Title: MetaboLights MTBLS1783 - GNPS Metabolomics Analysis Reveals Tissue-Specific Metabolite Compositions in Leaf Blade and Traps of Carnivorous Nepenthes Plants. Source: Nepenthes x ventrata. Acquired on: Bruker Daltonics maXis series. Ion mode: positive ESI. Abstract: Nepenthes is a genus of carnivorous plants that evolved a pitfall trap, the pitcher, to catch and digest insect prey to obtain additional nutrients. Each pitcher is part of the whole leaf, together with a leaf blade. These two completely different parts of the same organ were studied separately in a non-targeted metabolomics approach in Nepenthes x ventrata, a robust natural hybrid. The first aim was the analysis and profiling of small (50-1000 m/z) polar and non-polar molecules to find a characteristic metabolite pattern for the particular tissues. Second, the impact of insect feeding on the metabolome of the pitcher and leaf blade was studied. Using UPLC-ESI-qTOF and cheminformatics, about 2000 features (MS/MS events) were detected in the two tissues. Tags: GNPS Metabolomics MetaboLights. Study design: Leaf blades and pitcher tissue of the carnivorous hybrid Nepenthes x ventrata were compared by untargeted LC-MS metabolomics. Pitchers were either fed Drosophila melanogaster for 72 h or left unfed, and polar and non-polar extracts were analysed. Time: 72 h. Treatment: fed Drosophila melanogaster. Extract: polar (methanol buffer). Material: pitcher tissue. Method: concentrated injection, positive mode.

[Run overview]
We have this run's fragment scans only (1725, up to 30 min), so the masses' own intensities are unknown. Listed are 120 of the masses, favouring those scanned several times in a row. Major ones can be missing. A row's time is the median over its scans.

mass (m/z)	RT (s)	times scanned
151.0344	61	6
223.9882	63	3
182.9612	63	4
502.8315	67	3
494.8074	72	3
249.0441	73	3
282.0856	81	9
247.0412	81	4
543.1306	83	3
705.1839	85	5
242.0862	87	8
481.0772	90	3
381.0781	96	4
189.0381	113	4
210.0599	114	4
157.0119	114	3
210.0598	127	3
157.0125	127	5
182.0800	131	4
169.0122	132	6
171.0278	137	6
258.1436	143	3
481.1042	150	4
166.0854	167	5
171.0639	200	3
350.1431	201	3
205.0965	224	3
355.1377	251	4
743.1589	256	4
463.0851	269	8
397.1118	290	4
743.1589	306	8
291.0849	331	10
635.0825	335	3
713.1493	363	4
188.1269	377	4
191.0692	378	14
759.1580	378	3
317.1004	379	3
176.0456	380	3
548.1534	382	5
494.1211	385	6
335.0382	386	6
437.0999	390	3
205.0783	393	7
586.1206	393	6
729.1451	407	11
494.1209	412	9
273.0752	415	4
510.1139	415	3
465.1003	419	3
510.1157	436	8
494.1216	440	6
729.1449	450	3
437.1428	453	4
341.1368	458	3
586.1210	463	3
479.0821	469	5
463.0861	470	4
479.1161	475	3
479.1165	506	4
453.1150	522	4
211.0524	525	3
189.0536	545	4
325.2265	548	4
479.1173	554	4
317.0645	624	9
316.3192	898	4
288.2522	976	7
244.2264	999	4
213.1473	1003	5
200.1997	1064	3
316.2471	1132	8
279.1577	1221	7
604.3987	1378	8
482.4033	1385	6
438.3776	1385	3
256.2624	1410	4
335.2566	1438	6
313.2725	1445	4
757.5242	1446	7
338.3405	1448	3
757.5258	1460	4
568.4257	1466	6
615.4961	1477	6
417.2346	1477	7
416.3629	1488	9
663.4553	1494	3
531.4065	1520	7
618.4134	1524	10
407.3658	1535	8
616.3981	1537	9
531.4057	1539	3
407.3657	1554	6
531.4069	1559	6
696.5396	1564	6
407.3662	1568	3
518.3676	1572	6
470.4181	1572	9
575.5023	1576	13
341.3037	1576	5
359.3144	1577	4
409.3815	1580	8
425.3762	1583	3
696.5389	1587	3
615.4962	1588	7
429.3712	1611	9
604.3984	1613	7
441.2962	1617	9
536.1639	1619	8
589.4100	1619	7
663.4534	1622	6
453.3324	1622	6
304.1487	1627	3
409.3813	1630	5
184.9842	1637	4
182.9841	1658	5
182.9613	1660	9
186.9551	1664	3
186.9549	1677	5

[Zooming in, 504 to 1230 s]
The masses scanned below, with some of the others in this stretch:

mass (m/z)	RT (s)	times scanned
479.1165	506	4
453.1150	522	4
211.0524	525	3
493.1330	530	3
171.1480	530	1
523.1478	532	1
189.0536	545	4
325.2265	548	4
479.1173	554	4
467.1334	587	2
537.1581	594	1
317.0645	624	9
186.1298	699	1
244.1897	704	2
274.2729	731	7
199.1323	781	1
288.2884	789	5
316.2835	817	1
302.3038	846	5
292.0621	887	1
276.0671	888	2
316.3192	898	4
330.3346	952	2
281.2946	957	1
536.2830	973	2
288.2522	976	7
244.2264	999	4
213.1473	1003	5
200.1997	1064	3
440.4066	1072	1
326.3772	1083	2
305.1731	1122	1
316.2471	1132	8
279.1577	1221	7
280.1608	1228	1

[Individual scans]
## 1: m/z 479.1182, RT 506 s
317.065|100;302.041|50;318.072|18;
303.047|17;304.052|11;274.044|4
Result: Ion formula C22H23O12+; adduct and structure open. A better scan would help confirm this.

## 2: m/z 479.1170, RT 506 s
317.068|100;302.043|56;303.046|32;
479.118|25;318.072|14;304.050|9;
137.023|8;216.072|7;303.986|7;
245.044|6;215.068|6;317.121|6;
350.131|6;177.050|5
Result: Ion formula C22H23O12+; adduct and structure open. A better scan would help confirm this.

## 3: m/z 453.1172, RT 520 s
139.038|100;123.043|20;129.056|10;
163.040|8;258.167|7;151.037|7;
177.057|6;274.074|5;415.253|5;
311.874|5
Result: Tentative composition C24H21O9+. A better scan would help confirm this.
Ranked candidates for C24H20O9 [M+H]+:
- 0.17 CC(=O)Oc1ccccc1C(=O)OC1Cc2c(O)cc(O)cc2OC1c1ccc(O)c(O)c1
- 0.10 Epigallocatechin 3-O-p-coumarate, O=C(C=Cc1ccc(O)cc1)OC1Cc2c(O)cc(O)cc2OC1c1cc(O)c(O)c(O)c1
- 0.03 O=C(C=Cc1ccccc1O)OC1Cc2c(O)cc(O)cc2OC1c1cc(O)c(O)c(O)c1
- 0.03 Cc1c(O)cc(C=CC(=O)O)c2cc(C3Oc4cc(O)cc(O)c4CC3O)cc(=O)c(O)c12
- 0.67 none of these

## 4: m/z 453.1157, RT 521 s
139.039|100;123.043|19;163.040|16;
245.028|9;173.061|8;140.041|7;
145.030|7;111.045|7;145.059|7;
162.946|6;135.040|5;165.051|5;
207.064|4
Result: Tentative composition C24H21O9+. A better scan would help confirm this.
Ranked candidates for C24H20O9 [M+H]+:
- 0.07 Epigallocatechin 3-O-p-coumarate, O=C(C=Cc1ccc(O)cc1)OC1Cc2c(O)cc(O)cc2OC1c1cc(O)c(O)c(O)c1
- 0.05 CC(=O)Oc1ccccc1C(=O)OC1Cc2c(O)cc(O)cc2OC1c1ccc(O)c(O)c1
- 0.88 none of these

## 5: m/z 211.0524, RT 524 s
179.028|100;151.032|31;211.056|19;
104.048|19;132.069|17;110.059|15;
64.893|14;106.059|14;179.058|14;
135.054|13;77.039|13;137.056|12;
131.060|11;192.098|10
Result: Losses from the precursor: CH4O to 179.028, C2H4O2 to 151.032. Fragment formulas: 179.028 C8H7N2OS+, 151.032 C7H7N2S+, 131.060 C8H7N2+, 104.048 C7H6N+, 77.039 C6H5+. Likely formula C9H10N2O2S ([M+H]+, ion C9H11N2O2S+).

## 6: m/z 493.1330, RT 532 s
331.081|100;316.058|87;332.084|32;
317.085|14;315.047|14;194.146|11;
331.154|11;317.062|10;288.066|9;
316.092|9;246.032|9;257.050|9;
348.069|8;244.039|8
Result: Assigned product ions: 331.081 C17H15O7+, 317.085 C13H17O9+. Ion formula C23H25O12+; adduct and structure open.

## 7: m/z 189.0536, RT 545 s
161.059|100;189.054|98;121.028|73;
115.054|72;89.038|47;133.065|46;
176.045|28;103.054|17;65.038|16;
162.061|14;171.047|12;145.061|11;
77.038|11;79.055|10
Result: Losses from the precursor: CO to 161.059, C2H2O3 to 115.054, C3H2O3 to 103.054. Peaks explained: 161.059 C10H9O2+, 121.028 C7H5O2+, 115.054 C9H7+, 89.038 C7H5+. Likely Plumbagin, CC1=CC(=O)c2c(O)cccc2C1=O or a close isomer (C11H8O3, [M+H]+). Likely class: Naphthalenes.
Ranked candidates for C11H8O3 [M+H]+:
- 0.29 Plumbagin, CC1=CC(=O)c2c(O)cccc2C1=O
- 0.07 Isoplumbagin, CC1=CC(=O)c2cccc(O)c2C1=O
- 0.64 none of these

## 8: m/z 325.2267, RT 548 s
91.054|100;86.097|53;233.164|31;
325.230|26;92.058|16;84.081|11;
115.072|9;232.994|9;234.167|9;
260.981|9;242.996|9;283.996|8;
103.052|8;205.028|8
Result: Ion formula C21H29N2O+; adduct and structure open. A better scan would help confirm this.

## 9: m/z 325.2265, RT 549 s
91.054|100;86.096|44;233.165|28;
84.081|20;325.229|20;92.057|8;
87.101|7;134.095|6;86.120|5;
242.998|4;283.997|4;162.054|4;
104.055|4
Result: Ion formula C21H29N2O+; adduct and structure open. A better scan would help confirm this.

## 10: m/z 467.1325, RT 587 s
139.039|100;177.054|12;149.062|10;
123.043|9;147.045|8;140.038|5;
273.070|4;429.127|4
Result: Fragment formulas: 177.054 C10H9O3+, 147.045 C9H7O2+, 139.039 C7H7O3+, 123.043 C7H7O2+. Likely COc1cc(C=CC(=O)OC2Cc3c(O)cc(O)cc3OC2c2ccc(O)c(O)c2)ccc1O (C25H22O9, [M+H]+).
Ranked candidates for C25H22O9 [M+H]+:
- 0.74 COc1cc(C=CC(=O)OC2Cc3c(O)cc(O)cc3OC2c2ccc(O)c(O)c2)ccc1O
- 0.26 none of these

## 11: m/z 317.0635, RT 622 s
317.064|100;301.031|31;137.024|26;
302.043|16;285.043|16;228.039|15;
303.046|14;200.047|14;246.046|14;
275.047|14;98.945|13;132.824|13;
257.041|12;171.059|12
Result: Ion formula C16H13O7+; adduct and structure open.

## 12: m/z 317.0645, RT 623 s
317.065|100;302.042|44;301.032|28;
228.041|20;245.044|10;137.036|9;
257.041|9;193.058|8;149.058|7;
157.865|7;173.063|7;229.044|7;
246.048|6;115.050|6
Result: Ion formula C16H13O7+; adduct and structure open.

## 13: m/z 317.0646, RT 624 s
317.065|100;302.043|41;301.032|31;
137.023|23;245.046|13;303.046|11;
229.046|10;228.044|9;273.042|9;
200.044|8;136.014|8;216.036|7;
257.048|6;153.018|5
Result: Ion formula C16H13O7+; adduct and structure open. A better scan would help confirm this.

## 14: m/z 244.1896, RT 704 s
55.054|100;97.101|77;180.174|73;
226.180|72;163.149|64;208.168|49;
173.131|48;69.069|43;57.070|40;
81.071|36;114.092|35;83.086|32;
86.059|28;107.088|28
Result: Losses from the precursor: H2O to 226.180, CH2O2 + H2O to 180.174. Fragments: 180.174 C12H22N+, 97.101 C7H13+, 55.054 C4H7+. Likely formula C13H25NO3 ([M+H]+, ion C13H26NO3+).
Ranked candidates for C13H25NO3 [M+H]+:
- 0.11 13-amino-13-oxotridecanoic acid, NC(=O)CCCCCCCCCCCC(=O)O (in silico)
- 0.89 none of these

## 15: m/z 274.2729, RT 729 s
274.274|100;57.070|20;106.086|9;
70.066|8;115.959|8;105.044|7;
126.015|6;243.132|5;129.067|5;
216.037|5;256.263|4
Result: Losses from the precursor: H2O to 256.263. Assigned ions: 106.086 C4H12NO2+, 57.070 C4H9+. Tentatively Lauryldiethanolamine, CCCCCCCCCCCCN(CCO)CCO or a related isomer (C16H35NO2, [M+H]+).

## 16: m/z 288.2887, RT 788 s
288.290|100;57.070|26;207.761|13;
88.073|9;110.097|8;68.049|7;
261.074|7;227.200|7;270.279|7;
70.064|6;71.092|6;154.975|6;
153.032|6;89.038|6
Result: Losses from the precursor: H2O to 270.279. Fragments: 110.097 C7H12N+, 68.049 C4H6N+, 57.070 C4H9+. Likely formula C17H37NO2 ([M+H]+, ion C17H38NO2+).

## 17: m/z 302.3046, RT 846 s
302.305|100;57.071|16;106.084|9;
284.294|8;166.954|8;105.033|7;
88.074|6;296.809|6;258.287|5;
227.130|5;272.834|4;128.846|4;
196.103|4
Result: Losses from the precursor: H2O to 284.294. Ion formula C18H40NO2+; adduct and structure open.

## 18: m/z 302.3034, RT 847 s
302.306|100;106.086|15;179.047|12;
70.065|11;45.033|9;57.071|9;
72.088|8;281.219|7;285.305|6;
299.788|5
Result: Assigned product ions: 106.086 C4H12NO2+, 70.065 C4H8N+. Ion formula C18H40NO2+; adduct and structure open.

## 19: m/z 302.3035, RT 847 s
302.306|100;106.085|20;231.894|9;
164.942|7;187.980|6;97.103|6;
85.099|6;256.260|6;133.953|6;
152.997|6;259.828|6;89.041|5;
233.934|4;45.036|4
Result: Tentative composition C18H40NO2+. A better scan would help confirm this.

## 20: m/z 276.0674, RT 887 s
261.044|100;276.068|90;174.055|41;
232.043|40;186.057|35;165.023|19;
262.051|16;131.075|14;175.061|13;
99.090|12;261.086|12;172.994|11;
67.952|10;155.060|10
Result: Fragment formulas: 232.043 C12H10NO2S+, 174.055 C10H8NO2+. Tentative composition C14H14NO3S+.

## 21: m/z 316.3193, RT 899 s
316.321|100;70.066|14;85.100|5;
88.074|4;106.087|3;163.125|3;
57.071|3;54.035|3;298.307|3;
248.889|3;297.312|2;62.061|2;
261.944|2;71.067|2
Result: Likely formula C19H41NO2 ([M+H]+, ion C19H42NO2+).

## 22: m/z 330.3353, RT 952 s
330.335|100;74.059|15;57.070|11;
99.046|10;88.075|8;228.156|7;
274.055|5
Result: Assigned ions: 88.075 C4H10NO+, 57.070 C4H9+. Tentative composition C20H44NO2+.

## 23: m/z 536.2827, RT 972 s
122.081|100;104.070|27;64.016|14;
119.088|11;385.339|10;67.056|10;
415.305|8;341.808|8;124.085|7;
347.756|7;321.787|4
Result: Low-mass fragments fit 122.081 C4H12NO3+, 104.070 C4H10NO2+.

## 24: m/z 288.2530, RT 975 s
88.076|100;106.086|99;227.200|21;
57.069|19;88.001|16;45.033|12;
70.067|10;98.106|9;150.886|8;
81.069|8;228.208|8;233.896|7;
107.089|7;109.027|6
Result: Tentatively Lauryl diethanolamide, CCCCCCCCCCCC(=O)N(CCO)CCO or a related isomer (C16H33NO3, [M+H]+). A better scan would help confirm this.

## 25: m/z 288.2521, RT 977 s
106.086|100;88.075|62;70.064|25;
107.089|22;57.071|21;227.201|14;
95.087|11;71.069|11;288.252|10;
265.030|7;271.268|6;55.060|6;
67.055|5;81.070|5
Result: Tentatively Lauryl diethanolamide, CCCCCCCCCCCC(=O)N(CCO)CCO or a related isomer (C16H33NO3, [M+H]+). A better scan would help confirm this.

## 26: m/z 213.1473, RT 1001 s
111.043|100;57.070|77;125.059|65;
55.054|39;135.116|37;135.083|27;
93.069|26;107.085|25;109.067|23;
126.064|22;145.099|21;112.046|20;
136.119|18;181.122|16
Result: Losses from the precursor: CH4O to 181.122. Fragments: 135.116 C10H15+, 125.059 C7H9O2+, 57.070 C4H9+, 55.054 C4H7+. Likely formula C12H20O3 ([M+H]+, ion C12H21O3+).

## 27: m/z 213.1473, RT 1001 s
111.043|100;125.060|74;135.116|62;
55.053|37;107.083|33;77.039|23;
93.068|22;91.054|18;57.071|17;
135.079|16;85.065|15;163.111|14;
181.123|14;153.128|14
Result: Losses from the precursor: CH4O to 181.123. Ion formula C12H21O3+; adduct and structure open. A better scan would help confirm this.

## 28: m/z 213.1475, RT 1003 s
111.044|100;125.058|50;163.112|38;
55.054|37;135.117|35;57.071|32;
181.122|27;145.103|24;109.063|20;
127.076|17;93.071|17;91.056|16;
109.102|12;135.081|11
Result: Losses from the precursor: CH4O to 181.122. Likely formula C12H20O3 ([M+H]+, ion C12H21O3+). A better scan would help confirm this.

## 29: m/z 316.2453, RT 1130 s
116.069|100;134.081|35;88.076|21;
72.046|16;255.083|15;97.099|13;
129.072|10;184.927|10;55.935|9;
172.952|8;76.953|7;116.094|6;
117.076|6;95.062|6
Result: Tentative composition C17H34NO4+. A better scan would help confirm this.

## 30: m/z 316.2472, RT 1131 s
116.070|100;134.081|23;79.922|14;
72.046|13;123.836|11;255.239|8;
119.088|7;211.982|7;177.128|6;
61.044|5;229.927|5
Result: Assigned product ions: 134.081 C5H12NO3+, 116.070 C5H10NO2+. Tentative composition C17H34NO4+.

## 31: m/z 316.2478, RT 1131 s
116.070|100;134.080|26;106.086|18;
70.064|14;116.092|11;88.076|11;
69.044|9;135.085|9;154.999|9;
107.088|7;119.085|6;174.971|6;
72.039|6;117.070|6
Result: Tentative composition C17H34NO4+. A better scan would help confirm this.

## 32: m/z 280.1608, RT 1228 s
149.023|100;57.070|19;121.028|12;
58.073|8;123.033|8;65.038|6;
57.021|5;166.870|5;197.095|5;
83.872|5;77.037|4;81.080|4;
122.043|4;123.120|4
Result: Likely formula C16H22O4 ([M+H]+, ion C16H23O4+). Likely class: Benzene and substituted derivatives. The selected precursor is its M+1 isotope peak.

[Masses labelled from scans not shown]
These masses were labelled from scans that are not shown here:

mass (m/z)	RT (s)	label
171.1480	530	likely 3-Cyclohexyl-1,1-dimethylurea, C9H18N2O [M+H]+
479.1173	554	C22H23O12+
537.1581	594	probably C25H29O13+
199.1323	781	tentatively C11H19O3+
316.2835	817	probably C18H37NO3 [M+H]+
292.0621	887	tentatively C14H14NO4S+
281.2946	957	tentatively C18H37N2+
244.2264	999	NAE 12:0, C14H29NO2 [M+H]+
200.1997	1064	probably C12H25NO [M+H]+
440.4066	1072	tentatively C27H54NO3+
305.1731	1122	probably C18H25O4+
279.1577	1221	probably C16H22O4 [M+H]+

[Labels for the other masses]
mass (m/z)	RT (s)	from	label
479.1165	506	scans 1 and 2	probably C22H23O12+
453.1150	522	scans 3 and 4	tentatively C24H21O9+
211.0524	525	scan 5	probably C9H10N2O2S [M+H]+
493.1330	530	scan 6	C23H25O12+
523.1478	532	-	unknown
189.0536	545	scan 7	likely Plumbagin or an isomer, C11H8O3 [M+H]+
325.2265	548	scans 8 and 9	probably C21H29N2O+
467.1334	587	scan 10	likely COc1cc(C=CC(=O)OC2Cc3c(O)cc(O)cc3OC2c2ccc(O)c(O)c2)ccc1O, C25H22O9 [M+H]+
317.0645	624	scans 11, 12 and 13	probably C16H13O7+
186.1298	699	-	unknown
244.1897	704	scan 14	probably C13H25NO3 [M+H]+
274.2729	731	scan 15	tentatively Lauryldiethanolamine or an isomer, C16H35NO2 [M+H]+, usually a lab contaminant
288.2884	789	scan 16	probably C17H37NO2 [M+H]+
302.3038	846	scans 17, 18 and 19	probably C18H40NO2+
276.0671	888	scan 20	tentatively C14H14NO3S+
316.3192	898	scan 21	probably C19H41NO2 [M+H]+
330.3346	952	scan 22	tentatively C20H44NO2+
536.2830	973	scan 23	unknown
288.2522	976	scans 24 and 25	tentatively Lauryl diethanolamide or an isomer, C16H33NO3 [M+H]+, usually a lab contaminant
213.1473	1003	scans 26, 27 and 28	probably C12H20O3 [M+H]+
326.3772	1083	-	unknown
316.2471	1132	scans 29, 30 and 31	tentatively C17H34NO4+
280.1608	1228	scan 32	perhaps an isotope peak of C16H23O4+